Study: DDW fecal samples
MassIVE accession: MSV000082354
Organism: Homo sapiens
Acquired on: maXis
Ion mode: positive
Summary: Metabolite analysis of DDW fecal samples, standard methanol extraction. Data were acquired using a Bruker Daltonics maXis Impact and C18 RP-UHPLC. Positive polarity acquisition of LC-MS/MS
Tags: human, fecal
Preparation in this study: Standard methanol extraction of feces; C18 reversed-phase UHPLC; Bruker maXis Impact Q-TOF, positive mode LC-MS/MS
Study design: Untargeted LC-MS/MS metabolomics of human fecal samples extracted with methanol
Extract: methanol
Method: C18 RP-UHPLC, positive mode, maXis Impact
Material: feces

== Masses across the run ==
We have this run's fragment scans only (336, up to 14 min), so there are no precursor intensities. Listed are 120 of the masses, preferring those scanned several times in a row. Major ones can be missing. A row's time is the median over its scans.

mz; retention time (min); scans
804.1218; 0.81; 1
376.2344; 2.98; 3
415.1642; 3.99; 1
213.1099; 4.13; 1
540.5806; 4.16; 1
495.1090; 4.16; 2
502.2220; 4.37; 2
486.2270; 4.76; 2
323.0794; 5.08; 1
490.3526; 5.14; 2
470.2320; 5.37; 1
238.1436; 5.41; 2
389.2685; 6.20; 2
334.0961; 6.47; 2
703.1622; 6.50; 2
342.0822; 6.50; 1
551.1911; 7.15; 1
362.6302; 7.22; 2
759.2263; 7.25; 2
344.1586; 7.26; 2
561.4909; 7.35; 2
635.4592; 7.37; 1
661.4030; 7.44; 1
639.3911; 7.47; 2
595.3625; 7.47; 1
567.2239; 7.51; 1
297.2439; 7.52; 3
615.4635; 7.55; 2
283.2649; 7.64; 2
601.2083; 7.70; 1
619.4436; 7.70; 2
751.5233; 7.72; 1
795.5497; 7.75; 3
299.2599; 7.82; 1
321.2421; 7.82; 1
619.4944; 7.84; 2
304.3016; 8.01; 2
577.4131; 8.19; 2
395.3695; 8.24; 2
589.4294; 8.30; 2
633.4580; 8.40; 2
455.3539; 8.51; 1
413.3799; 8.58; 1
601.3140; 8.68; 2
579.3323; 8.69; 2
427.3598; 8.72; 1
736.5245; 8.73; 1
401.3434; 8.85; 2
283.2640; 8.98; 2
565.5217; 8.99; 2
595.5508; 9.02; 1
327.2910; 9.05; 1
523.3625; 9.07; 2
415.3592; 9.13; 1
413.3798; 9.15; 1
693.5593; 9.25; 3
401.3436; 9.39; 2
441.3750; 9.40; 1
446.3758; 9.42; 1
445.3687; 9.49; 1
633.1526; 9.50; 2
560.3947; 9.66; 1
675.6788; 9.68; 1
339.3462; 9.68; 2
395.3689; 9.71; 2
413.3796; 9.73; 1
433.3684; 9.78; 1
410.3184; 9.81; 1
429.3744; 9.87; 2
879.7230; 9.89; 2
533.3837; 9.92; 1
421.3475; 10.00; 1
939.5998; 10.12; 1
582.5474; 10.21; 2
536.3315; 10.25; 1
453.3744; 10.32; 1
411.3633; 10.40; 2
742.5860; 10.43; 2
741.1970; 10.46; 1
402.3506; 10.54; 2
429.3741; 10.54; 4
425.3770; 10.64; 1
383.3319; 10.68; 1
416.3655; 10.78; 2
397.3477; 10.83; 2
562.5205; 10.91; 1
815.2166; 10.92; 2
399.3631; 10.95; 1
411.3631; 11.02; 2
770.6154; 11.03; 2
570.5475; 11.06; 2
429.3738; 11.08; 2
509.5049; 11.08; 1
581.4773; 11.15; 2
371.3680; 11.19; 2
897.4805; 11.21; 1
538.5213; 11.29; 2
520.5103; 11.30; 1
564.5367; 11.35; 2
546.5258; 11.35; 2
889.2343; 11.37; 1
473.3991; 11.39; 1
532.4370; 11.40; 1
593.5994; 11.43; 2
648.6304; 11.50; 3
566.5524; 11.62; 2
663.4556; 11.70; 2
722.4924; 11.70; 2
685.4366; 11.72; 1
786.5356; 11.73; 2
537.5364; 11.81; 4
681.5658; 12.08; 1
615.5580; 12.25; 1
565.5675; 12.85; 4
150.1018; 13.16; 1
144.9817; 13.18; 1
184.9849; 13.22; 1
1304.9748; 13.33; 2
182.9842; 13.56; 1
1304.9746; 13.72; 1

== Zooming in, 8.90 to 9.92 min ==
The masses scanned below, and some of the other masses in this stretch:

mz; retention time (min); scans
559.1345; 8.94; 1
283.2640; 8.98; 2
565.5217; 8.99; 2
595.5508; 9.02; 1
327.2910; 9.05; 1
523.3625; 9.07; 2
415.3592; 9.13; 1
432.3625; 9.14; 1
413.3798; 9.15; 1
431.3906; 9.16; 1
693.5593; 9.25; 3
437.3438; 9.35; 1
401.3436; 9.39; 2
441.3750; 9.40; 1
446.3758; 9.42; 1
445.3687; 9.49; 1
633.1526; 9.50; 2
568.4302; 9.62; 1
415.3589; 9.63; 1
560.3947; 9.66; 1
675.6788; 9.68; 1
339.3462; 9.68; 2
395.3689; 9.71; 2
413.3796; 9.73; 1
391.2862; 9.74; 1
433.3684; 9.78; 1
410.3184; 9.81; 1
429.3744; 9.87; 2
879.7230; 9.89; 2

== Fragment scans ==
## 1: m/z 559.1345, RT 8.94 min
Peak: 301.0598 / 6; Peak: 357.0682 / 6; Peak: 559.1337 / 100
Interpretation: Reads as siloxane background ion. A better scan would help confirm this. Confidence 0.93.

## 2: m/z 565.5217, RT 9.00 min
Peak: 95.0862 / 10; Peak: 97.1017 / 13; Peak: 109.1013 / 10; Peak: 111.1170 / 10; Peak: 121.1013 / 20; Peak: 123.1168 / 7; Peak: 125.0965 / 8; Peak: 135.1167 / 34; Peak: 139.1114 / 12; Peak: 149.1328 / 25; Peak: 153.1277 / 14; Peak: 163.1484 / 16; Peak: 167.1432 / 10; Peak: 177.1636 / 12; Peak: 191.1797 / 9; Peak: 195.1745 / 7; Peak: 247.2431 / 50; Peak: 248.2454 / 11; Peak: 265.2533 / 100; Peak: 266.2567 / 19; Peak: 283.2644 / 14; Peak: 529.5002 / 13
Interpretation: Ion formula C36H69O4+; adduct and structure open. Confidence 1.00. Likely class: Fatty Acyls.
Fragment ions: 529.5002 = C36H65O2+ loss of 2 H2O | 283.2644 = C18H35O2+ | 265.2533 = C18H33O+ | 247.2431 = C18H31+ | 195.1745 = C13H23O+ | 191.1797 = C14H23+ | 177.1636 = C13H21+ | 167.1432 = C11H19O+ | 163.1484 = C12H19+ | 153.1277 = C10H17O+ | 149.1328 = C11H17+ | 139.1114 = C9H15O+ | 135.1167 = C10H15+ | 125.0965 = C8H13O+ | 123.1168 = C9H15+ | 121.1013 = C9H13+ | 111.1170 = C8H15+ | 109.1013 = C8H13+ | 97.1017 = C7H13+ | 95.0862 = C7H11+

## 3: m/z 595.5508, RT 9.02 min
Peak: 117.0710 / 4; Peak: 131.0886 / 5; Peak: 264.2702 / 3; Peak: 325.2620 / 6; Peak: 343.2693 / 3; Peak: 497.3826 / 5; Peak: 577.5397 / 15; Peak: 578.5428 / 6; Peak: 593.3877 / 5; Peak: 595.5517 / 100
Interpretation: Precursor loses H2O to 577.5397. Fragments with one fitting formula: 117.0710 C9H9+.

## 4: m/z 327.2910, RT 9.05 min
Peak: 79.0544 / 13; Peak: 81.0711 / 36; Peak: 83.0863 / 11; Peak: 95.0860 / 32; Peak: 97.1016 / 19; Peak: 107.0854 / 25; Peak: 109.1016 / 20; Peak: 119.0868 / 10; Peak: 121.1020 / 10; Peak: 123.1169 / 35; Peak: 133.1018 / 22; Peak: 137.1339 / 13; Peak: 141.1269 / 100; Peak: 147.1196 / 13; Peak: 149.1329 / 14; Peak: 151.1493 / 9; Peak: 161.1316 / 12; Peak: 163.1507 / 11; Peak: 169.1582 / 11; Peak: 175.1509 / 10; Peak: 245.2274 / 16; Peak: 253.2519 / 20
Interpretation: Likely formula C20H38O3 ([M+H]+, ion C20H39O3+). Confidence 0.83.
Fragment ions: 253.2519 = C17H33O+ loss of C3H6O2 | 245.2274 = C18H29+ | 169.1582 = C11H21O+ | 161.1316 = C12H17+ | 149.1329 = C11H17+ | 141.1269 = C9H17O+ | 133.1018 = C10H13+ | 123.1169 = C9H15+ | 121.1020 = C9H13+ | 109.1016 = C8H13+ | 107.0854 = C8H11+ | 97.1016 = C7H13+ | 95.0860 = C7H11+ | 83.0863 = C6H11+ | 79.0544 = C6H7+

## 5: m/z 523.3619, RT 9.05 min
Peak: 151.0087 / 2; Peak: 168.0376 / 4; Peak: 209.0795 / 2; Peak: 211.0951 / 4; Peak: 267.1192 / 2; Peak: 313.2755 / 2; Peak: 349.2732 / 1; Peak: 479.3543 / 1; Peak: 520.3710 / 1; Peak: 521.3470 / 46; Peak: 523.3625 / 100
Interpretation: Best ion formula, uncertain: C28H52NaO7+. A better scan would help confirm this.

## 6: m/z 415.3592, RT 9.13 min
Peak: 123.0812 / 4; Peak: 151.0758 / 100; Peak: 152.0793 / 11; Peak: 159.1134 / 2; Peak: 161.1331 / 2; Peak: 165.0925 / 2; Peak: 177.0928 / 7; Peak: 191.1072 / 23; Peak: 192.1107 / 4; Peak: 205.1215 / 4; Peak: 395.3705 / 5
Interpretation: Likely formula C28H46O2 ([M+H]+, ion C28H47O2+). Confidence 0.70. Likely class: Prenol lipids.
Fragment ions: 205.1215 = C13H17O2+ | 191.1072 = C12H15O2+ | 151.0758 = C9H11O2+ | 123.0812 = C8H11O+
Chance of each structure for C28H46O2 [M+H]+: CC(C)=CCCC(C)CCCC(C)CCCC1(C)CCc2cc(O)c(C)c(C)c2O1 (0.16) | CC(C)=CCCC(C)CCCC(C)CCCC1(C)CCc2c(C)c(O)cc(C)c2O1 (0.13) | not listed (0.71)

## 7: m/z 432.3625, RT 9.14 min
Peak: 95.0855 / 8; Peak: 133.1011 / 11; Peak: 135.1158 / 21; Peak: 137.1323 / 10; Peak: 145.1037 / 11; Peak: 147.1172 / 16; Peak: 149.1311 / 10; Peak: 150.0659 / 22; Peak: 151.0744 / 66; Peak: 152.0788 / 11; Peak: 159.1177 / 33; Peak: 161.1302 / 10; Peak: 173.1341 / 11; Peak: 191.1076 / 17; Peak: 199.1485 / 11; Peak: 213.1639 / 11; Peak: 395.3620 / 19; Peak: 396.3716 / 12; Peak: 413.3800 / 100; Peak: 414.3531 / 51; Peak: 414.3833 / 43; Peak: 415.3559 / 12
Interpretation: Precursor loses H2O to 414.3531. Fragments with one fitting formula: 159.1177 C12H15+, 147.1172 C11H15+, 137.1323 C10H17+, 133.1011 C10H13+, 95.0855 C7H11+.

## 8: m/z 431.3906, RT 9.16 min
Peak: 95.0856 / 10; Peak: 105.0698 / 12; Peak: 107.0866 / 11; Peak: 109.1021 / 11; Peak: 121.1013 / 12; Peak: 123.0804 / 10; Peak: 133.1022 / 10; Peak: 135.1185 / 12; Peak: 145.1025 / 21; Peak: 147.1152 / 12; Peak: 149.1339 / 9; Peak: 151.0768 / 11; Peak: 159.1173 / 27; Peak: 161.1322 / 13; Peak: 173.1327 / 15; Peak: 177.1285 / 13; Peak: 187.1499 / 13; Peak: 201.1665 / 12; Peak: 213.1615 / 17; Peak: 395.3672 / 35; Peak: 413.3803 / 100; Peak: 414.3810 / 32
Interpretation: Likely formula C29H50O2 ([M+H]+, ion C29H51O2+). Confidence 0.86. Likely class: Steroids and steroid derivatives.
Fragment ions: 413.3803 = C29H49O+ loss of H2O | 395.3672 = C29H47+ loss of 2 H2O | 177.1285 = C12H17O+ | 173.1327 = C13H17+ | 161.1322 = C12H17+ | 159.1173 = C12H15+ | 133.1022 = C10H13+ | 123.0804 = C8H11O+ | 121.1013 = C9H13+ | 109.1021 = C8H13+ | 107.0866 = C8H11+ | 105.0698 = C8H9+ | 95.0856 = C7H11+
Chance of each structure for C29H50O2 [M+H]+: Stigmast-4-ene-3,6-diol, CCC(CCC(C)C1CCC2C3CC(O)C4=CC(O)CCC4(C)C3CCC12C)C(C)C (0.22) | CCC(CCC(C)C1CCC2C3C=CC4(O)CC(O)CCC4(C)C3CCC12C)C(C)C (0.07) | CCC(CCC(C)C1CCC2C3CC4OC45CC(O)CCC5(C)C3CCC12C)C(C)C (0.04) | CC(C)CCCC(C)C1CCC2C3CC=C4C(C)(C)C(O)C(O)CC4(C)C3CCC12C (0.03) | not listed (0.64)

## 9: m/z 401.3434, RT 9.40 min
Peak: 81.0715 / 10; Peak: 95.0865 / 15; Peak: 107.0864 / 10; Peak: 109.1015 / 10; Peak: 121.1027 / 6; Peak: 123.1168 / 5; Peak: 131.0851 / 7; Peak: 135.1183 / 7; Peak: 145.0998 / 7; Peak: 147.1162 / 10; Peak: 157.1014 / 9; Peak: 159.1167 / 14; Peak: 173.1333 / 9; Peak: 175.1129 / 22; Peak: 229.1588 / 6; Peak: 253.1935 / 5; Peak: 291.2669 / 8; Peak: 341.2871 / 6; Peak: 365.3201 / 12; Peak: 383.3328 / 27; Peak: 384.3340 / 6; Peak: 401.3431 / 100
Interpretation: Likely formula C27H44O2 ([M+H]+, ion C27H45O2+). A better scan would help confirm this. Confidence 0.79.
Fragment ions: 401.3431 = C27H45O2+ (precursor) | 383.3328 = C27H43O+ loss of H2O | 365.3201 = C27H41+ loss of 2 H2O | 291.2669 = C20H35O+ | 229.1588 = C16H21O+ | 175.1129 = C12H15O+ | 173.1333 = C13H17+ | 159.1167 = C12H15+ | 157.1014 = C12H13+ | 147.1162 = C11H15+ | 131.0851 = C10H11+ | 123.1168 = C9H15+ | 109.1015 = C8H13+ | 107.0864 = C8H11+ | 95.0865 = C7H11+
Chance of each structure for C27H44O2 [M+H]+: 7-Oxocholesterol, CC(C)CCCC(C)C1CCC2C3C(=O)C=C4CC(O)CCC4(C)C3CCC12C (0.35) | CC(CO)CCCC(C)C1CCC2C3=CC(=O)C4CCCCC4(C)C3CCC21C (0.10) | cholesta-5,7-dien-3beta,25-diol, CC(CCCC(C)(C)O)C1CCC2C3=CC=C4CC(O)CCC4(C)C3CCC21C (0.07) | CC(C)CCCC(C)C1CCC2C3C(C=O)=C4CC(O)CCC4(C)C3CCC12C (0.07) | CC(CO)CCCC(C)C1CCC2C3C(=O)C=C4CCCCC4(C)C3CCC12C (0.04) | not listed (0.37)

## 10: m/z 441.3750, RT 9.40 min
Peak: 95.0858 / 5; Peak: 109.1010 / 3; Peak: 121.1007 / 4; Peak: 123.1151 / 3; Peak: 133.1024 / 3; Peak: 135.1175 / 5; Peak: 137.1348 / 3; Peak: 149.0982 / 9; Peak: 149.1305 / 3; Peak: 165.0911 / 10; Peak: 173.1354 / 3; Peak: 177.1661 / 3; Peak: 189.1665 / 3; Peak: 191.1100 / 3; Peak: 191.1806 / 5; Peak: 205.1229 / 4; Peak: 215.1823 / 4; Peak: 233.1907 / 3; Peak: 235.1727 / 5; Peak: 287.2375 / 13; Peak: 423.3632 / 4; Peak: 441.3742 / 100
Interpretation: Ion formula C30H49O2+; adduct and structure open. A better scan would help confirm this. Confidence 0.93.
Fragment ions: 441.3742 = C30H49O2+ (precursor) | 423.3632 = C30H47O+ loss of H2O | 287.2375 = C20H31O+ | 233.1907 = C16H25O+ | 205.1229 = C13H17O2+ | 191.1806 = C14H23+ | 165.0911 = C10H13O2+ | 135.1175 = C10H15+ | 121.1007 = C9H13+ | 109.1010 = C8H13+ | 95.0858 = C7H11+
Chance of each structure for C30H52O4 [M+H-2H2O]+: CC1=CCC2C(CCC2(C)O)C(C)(C)C1CCC1C(C)(O)CCC2OC(C)(C)C(O)CCC21C (0.16) | not listed (0.84)

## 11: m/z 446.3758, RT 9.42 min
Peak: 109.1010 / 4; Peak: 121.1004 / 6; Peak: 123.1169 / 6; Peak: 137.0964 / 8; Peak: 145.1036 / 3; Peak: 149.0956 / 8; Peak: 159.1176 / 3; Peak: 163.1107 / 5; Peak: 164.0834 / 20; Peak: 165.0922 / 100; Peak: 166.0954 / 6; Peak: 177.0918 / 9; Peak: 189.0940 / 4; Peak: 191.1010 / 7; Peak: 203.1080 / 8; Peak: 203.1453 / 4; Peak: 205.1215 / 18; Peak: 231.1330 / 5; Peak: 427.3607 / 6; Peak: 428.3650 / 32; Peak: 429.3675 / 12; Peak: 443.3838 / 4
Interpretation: Precursor loses H2O to 428.3650. Candidate ion formulas, none certain: C27H48N3O2+ 0.80; C25H53NO3P+ 0.19. If right, neutral C27H47N3O2, [M+H]+. Under C27H48N3O2+: peaks explained: 428.3650 C27H46N3O+, 205.1215 C13H17O2+, 203.1080 C13H15O2+, 177.0918 C11H13O2+, 165.0922 C10H13O2+, 149.0956 C10H13O+, 137.0964 C9H13O+, 123.1169 C9H15+, 121.1004 C9H13+, 109.1010 C8H13+.

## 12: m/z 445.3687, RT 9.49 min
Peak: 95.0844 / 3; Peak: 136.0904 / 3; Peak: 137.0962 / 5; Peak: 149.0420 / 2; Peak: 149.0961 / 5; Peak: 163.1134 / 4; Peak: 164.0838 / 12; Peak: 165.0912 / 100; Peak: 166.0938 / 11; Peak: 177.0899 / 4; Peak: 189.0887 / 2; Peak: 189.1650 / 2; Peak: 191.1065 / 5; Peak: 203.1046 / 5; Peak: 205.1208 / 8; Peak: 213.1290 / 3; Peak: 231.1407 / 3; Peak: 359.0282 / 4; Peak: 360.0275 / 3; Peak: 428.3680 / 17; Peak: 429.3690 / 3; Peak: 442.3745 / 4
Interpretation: Likely formula C29H48O3 ([M+H]+, ion C29H49O3+). Confidence 0.84. Likely class: Prenol lipids.
Fragment ions: 428.3680 = C29H48O2+• | 191.1065 = C12H15O2+ | 165.0912 = C10H13O2+ | 164.0838 = C10H12O2+• | 149.0961 = C10H13O+ | 137.0962 = C9H13O+
Chance of each structure for C29H48O3 [M+H]+: Cc1c(C)c2c(c(C)c1O)CC(=O)C(C)(CCCC(C)CCCC(C)CCCC(C)C)O2 (0.17) | Cc1c(C)c2c(c(C)c1O)CCC(C)(CCCC(C)CCCC(C)CCCC1(C)CO1)O2 (in silico) (0.06) | not listed (0.77)

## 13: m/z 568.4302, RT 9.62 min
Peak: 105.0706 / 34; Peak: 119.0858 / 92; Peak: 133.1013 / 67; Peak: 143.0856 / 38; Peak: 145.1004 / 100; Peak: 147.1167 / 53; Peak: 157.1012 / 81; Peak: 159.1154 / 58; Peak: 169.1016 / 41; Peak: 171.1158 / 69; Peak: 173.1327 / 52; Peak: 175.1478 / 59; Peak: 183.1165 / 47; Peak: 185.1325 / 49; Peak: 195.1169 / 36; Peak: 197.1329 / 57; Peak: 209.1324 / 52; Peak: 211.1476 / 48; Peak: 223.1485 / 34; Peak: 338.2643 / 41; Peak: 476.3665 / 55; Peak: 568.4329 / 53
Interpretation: Fragments with one fitting formula: 173.1327 C13H17+, 169.1016 C13H13+, 157.1012 C12H13+, 147.1167 C11H15+, 143.0856 C11H11+, 133.1013 C10H13+, 119.0858 C9H11+, 105.0706 C8H9+.

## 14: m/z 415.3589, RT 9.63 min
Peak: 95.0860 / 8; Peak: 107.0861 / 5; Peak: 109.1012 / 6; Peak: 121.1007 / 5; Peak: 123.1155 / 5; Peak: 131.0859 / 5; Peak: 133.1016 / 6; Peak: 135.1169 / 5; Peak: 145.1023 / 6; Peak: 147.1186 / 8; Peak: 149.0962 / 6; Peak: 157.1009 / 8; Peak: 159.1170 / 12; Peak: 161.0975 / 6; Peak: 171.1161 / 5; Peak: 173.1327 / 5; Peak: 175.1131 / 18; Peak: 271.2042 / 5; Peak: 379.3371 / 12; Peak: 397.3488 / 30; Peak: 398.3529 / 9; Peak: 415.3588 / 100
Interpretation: Likely formula C28H46O2 ([M+H]+, ion C28H47O2+). Confidence 0.82. Likely class: Steroids and steroid derivatives.
Fragment ions: 415.3588 = C28H47O2+ (precursor) | 397.3488 = C28H45O+ loss of H2O | 379.3371 = C28H43+ loss of 2 H2O | 271.2042 = C19H27O+ | 173.1327 = C13H17+ | 171.1161 = C13H15+ | 159.1170 = C12H15+ | 157.1009 = C12H13+ | 149.0962 = C10H13O+ | 145.1023 = C11H13+ | 135.1169 = C10H15+ | 133.1016 = C10H13+ | 131.0859 = C10H11+ | 121.1007 = C9H13+ | 109.1012 = C8H13+ | 107.0861 = C8H11+ | 95.0860 = C7H11+
Chance of each structure for C28H46O2 [M+H]+: CC(C)C(C)CCC(C)C1CCC2C3C(C=O)=C4CC(O)CCC4(C)C3CCC12C (0.17) | 7-Ketocampesterol, CC(C)C(C)CCC(C)C1CCC2C3C(=O)C=C4CC(O)CCC4(C)C3CCC12C (0.12) | CCC(CCCC1CCC2C3C(=O)C=C4CC(O)CCC4(C)C3CCC12C)C(C)C (0.03) | not listed (0.68)

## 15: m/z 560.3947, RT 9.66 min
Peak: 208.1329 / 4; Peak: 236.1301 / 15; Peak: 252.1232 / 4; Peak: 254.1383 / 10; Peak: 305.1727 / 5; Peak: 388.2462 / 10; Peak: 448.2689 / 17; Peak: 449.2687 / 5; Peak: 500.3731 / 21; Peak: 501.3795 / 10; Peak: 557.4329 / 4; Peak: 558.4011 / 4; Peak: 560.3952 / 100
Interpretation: Likely formula C31H55NO6 ([M+Na]+, ion C31H55NNaO6+). Confidence 0.80.
Fragment ions: 560.3952 = C31H55NNaO6+ (precursor) | 448.2689 = C23H39NNaO6+ | 388.2462 = C21H35NNaO4+ | 254.1383 = C13H20NO4+ | 252.1232 = C13H18NO4+ | 208.1329 = C12H18NO2+

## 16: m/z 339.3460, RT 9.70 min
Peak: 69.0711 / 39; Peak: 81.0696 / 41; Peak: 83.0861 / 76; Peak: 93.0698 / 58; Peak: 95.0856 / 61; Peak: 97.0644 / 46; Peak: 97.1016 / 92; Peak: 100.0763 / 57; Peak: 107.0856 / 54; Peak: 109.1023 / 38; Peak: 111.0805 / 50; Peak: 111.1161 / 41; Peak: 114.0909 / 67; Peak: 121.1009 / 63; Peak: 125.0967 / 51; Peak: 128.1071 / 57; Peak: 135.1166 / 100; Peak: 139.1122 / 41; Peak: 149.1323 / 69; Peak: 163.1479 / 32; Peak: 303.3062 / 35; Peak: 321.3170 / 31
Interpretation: Fragments with one fitting formula: 135.1166 C10H15+, 125.0967 C8H13O+, 121.1009 C9H13+, 111.1161 C8H15+, 109.1023 C8H13+, 107.0856 C8H11+, 100.0763 C5H10NO+, 97.1016 C7H13+, 95.0856 C7H11+, 93.0698 C7H9+, 83.0861 C6H11+, 81.0696 C6H9+.

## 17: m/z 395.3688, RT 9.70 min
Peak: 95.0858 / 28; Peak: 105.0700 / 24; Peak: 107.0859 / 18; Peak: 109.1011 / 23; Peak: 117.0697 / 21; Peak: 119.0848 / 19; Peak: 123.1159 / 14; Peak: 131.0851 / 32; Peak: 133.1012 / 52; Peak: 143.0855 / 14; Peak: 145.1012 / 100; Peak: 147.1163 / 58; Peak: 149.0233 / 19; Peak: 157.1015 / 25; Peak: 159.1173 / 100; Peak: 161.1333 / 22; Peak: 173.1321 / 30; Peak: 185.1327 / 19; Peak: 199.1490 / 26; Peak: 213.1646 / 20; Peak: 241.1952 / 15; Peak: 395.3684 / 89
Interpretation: Best ion formula, uncertain: C29H47+. Confidence 0.88. Likely class: Steroids and steroid derivatives.
Fragment ions: 395.3684 = C29H47+ (precursor) | 241.1952 = C18H25+ | 213.1646 = C16H21+ | 199.1490 = C15H19+ | 185.1327 = C14H17+ | 173.1321 = C13H17+ | 161.1333 = C12H17+ | 159.1173 = C12H15+ | 157.1015 = C12H13+ | 147.1163 = C11H15+ | 145.1012 = C11H13+ | 143.0855 = C11H11+ | 133.1012 = C10H13+ | 131.0851 = C10H11+ | 123.1159 = C9H15+ | 119.0848 = C9H11+ | 117.0697 = C9H9+ | 109.1011 = C8H13+ | 107.0859 = C8H11+ | 105.0700 = C8H9+ | 95.0858 = C7H11+
Chance of each structure: Ikshusterol, CCC(CCC(C)C1CCC2C3C(O)C=C4CC(O)CCC4(C)C3CCC12C)C(C)C as [M+H-2H2O]+ (0.19) | Stigmast-4-ene-3,6-diol, CCC(CCC(C)C1CCC2C3CC(O)C4=CC(O)CCC4(C)C3CCC12C)C(C)C as [M+H-2H2O]+ (0.04) | CCC(CCC(C)C1CCC2C3C=CC4=CC=CCC4(C)C3CCC12C)C(C)C as [M+H]+ (0.04) | not listed (0.73)

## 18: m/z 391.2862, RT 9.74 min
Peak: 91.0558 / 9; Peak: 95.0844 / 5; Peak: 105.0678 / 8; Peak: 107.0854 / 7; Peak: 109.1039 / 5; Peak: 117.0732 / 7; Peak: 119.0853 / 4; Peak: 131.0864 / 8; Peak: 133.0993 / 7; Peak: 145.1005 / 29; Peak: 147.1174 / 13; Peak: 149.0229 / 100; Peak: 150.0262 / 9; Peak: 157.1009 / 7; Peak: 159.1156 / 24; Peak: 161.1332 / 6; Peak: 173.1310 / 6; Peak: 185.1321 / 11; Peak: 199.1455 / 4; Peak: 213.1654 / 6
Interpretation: Likely formula C24H38O4 ([M+H]+, ion C24H39O4+). Confidence 0.87. Likely class: Steroids and steroid derivatives.
Fragment ions: 185.1321 = C14H17+ | 161.1332 = C12H17+ | 157.1009 = C12H13+ | 149.0229 = C8H5O3+ | 147.1174 = C11H15+ | 145.1005 = C11H13+ | 131.0864 = C10H11+ | 107.0854 = C8H11+ | 95.0844 = C7H11+
Chance of each structure for C24H38O4 [M+H]+: 3beta,19-Dihydroxychol-5-en-24-oic Acid, CC(CCC(=O)O)C1CCC2C3CC=C4CC(O)CCC4(CO)C3CCC12C (0.05) | CC(=O)OC1CCC2(C)C(C1)CC(C)C1C2CCC2(C)C(OC(C)=O)CCC12 (0.05) | CCC(=O)OC1CCC2C(CCC3C2CCC2(C)C(OC(=O)CC)CCC32)C1 (in silico) (0.03) | not listed (0.87)

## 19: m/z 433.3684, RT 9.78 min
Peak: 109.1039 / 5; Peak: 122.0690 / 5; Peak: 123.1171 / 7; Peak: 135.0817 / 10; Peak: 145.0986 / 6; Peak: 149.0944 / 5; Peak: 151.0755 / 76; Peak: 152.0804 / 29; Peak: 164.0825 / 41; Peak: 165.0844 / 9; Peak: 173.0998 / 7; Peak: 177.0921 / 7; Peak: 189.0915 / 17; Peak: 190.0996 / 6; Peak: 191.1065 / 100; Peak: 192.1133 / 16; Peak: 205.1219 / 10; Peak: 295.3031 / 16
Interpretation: Best ion formula, uncertain: C28H49O3+. Confidence 0.62. Likely class: Prenol lipids.
Fragment ions: 205.1219 = C13H17O2+ | 192.1133 = C12H16O2+• | 191.1065 = C12H15O2+ | 189.0915 = C12H13O2+ | 177.0921 = C11H13O2+ | 164.0825 = C10H12O2+• | 151.0755 = C9H11O2+ | 123.1171 = C9H15+
Chance of each structure for C28H48O3 [M+H]+: 13'-Hydroxy-gamma-tocopherol, Cc1c(O)cc2c(c1C)OC(C)(CCCC(C)CCCC(C)CCCC(C)CO)CC2 (0.10) | Cc1c(O)cc2c(c1C)OC(C)(CCCC(C)CCCC(C)CCCC(C)C)C(O)C2 (in silico) (0.03) | Cc1cc(O)c(C)c2c1OC(C)(CCCC(C)CCCC(C)CCCC(C)CO)CC2 (in silico) (0.03) | not listed (0.84)

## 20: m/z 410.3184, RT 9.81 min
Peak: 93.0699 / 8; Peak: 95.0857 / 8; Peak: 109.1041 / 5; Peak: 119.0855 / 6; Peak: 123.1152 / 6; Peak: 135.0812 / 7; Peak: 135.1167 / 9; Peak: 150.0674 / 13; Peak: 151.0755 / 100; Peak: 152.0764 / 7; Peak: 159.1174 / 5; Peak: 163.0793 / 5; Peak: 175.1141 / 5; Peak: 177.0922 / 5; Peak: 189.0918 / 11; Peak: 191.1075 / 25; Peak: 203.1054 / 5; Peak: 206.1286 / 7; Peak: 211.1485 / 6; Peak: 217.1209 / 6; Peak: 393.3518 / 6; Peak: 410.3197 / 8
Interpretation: Fragments with one fitting formula: 135.1167 C10H15+, 135.0812 C9H11O+, 119.0855 C9H11+, 95.0857 C7H11+, 93.0699 C7H9+.

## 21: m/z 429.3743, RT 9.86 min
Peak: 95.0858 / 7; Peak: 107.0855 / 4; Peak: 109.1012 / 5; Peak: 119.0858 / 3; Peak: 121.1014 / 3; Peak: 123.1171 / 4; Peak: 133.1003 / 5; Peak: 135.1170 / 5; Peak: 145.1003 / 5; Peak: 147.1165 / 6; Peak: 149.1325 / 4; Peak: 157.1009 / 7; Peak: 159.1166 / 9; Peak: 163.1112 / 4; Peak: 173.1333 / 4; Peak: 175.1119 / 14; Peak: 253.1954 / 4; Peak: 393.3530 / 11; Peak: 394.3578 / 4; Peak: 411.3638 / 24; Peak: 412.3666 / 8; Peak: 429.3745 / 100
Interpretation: [M+H]+ of C29H48O2; a weak lead is CCC(CCC(C)C1CCC2C3C(=O)C=C4CC(O)CCC4(C)C3CCC12C)C(C)C or something close to it. Confidence 0.51. Likely class: Steroids and steroid derivatives.
Fragment ions: 429.3745 = C29H49O2+ (precursor) | 411.3638 = C29H47O+ loss of H2O | 393.3530 = C29H45+ loss of 2 H2O | 175.1119 = C12H15O+ | 173.1333 = C13H17+ | 163.1112 = C11H15O+ | 159.1166 = C12H15+ | 157.1009 = C12H13+ | 149.1325 = C11H17+ | 147.1165 = C11H15+ | 145.1003 = C11H13+ | 135.1170 = C10H15+ | 133.1003 = C10H13+ | 123.1171 = C9H15+ | 121.1014 = C9H13+ | 119.0858 = C9H11+ | 109.1012 = C8H13+ | 107.0855 = C8H11+ | 95.0858 = C7H11+
Chance of each structure for C29H48O2 [M+H]+: CCC(CCC(C)C1CCC2C3C(=O)C=C4CC(O)CCC4(C)C3CCC12C)C(C)C (0.24) | 6alpha-hydroxystigmast-4-en-3-one, CCC(CCC(C)C1CCC2C3CC(O)C4=CC(=O)CCC4(C)C3CCC12C)C(C)C (0.10) | CCC(CCC(C)C1CCC2C3C(C=O)=C4CC(O)CCC4(C)C3CCC12C)C(C)C (0.05) | not listed (0.61)

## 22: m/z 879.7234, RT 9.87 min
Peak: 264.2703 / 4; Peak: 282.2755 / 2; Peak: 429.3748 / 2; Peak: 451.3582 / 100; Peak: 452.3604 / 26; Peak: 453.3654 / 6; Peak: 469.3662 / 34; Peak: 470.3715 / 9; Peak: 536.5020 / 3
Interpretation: Appears at about the same time as scan 21, and together they fit one molecule, C29H48O2, as [M+H]+ there and [2M+Na]+ here. That would make the ion C58H96NaO4+.
Fragment ions: 451.3582 = C31H47O2+

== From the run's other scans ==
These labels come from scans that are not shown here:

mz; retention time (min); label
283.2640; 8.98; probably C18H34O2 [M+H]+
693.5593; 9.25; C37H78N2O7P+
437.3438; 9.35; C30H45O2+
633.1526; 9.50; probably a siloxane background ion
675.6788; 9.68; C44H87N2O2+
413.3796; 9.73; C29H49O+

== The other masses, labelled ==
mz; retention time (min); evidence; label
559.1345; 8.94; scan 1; probably a siloxane background ion
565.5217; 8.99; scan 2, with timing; probably [2M+H]+ of the molecule that gives 283.2640 (C18H34O2)
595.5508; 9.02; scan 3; unknown
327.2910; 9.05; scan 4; probably C20H38O3 [M+H]+
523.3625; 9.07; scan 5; tentatively C28H52NaO7+
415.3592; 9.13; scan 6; probably C28H46O2 [M+H]+
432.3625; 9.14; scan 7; unknown
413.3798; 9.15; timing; probably [M+H-H2O]+ of the molecule that gives 431.3906 (C29H50O2)
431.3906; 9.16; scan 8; probably C29H50O2 [M+H]+
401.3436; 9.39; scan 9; probably C27H44O2 [M+H]+
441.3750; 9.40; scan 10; probably C30H49O2+
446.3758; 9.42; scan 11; unknown
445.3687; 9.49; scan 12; probably C29H48O3 [M+H]+
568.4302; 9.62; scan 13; unknown
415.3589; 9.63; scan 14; probably C28H46O2 [M+H]+
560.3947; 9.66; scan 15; probably C31H55NO6 [M+Na]+
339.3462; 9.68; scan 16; unknown
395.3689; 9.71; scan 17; tentatively C29H47+
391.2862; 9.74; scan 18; probably C24H38O4 [M+H]+
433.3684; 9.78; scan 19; tentatively C28H49O3+
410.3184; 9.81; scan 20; unknown
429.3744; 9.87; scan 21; tentatively CCC(CCC(C)C1CCC2C3C(=O)C=C4CC(O)CCC4(C)C3CCC12C)C(C)C or an isomer, C29H48O2 [M+H]+
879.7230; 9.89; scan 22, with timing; probably [2M+Na]+ of the molecule that gives 429.3744 (C29H48O2)

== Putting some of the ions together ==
- At 8.98 min, 2 masses probably come from one molecule, C18H34O2: 283.2640 [M+H]+ and 565.5217 [2M+H]+.
- At 9.16 min, 2 masses probably come from one molecule, C29H50O2: 431.3906 [M+H]+ and 413.3798 [M+H-H2O]+.
- At 9.87 min, 2 masses probably come from one molecule, tentatively CCC(CCC(C)C1CCC2C3C(=O)C=C4CC(O)CCC4(C)C3CCC12C)C(C)C or an isomer (C29H48O2): 429.3744 [M+H]+ and 879.7230 [2M+Na]+.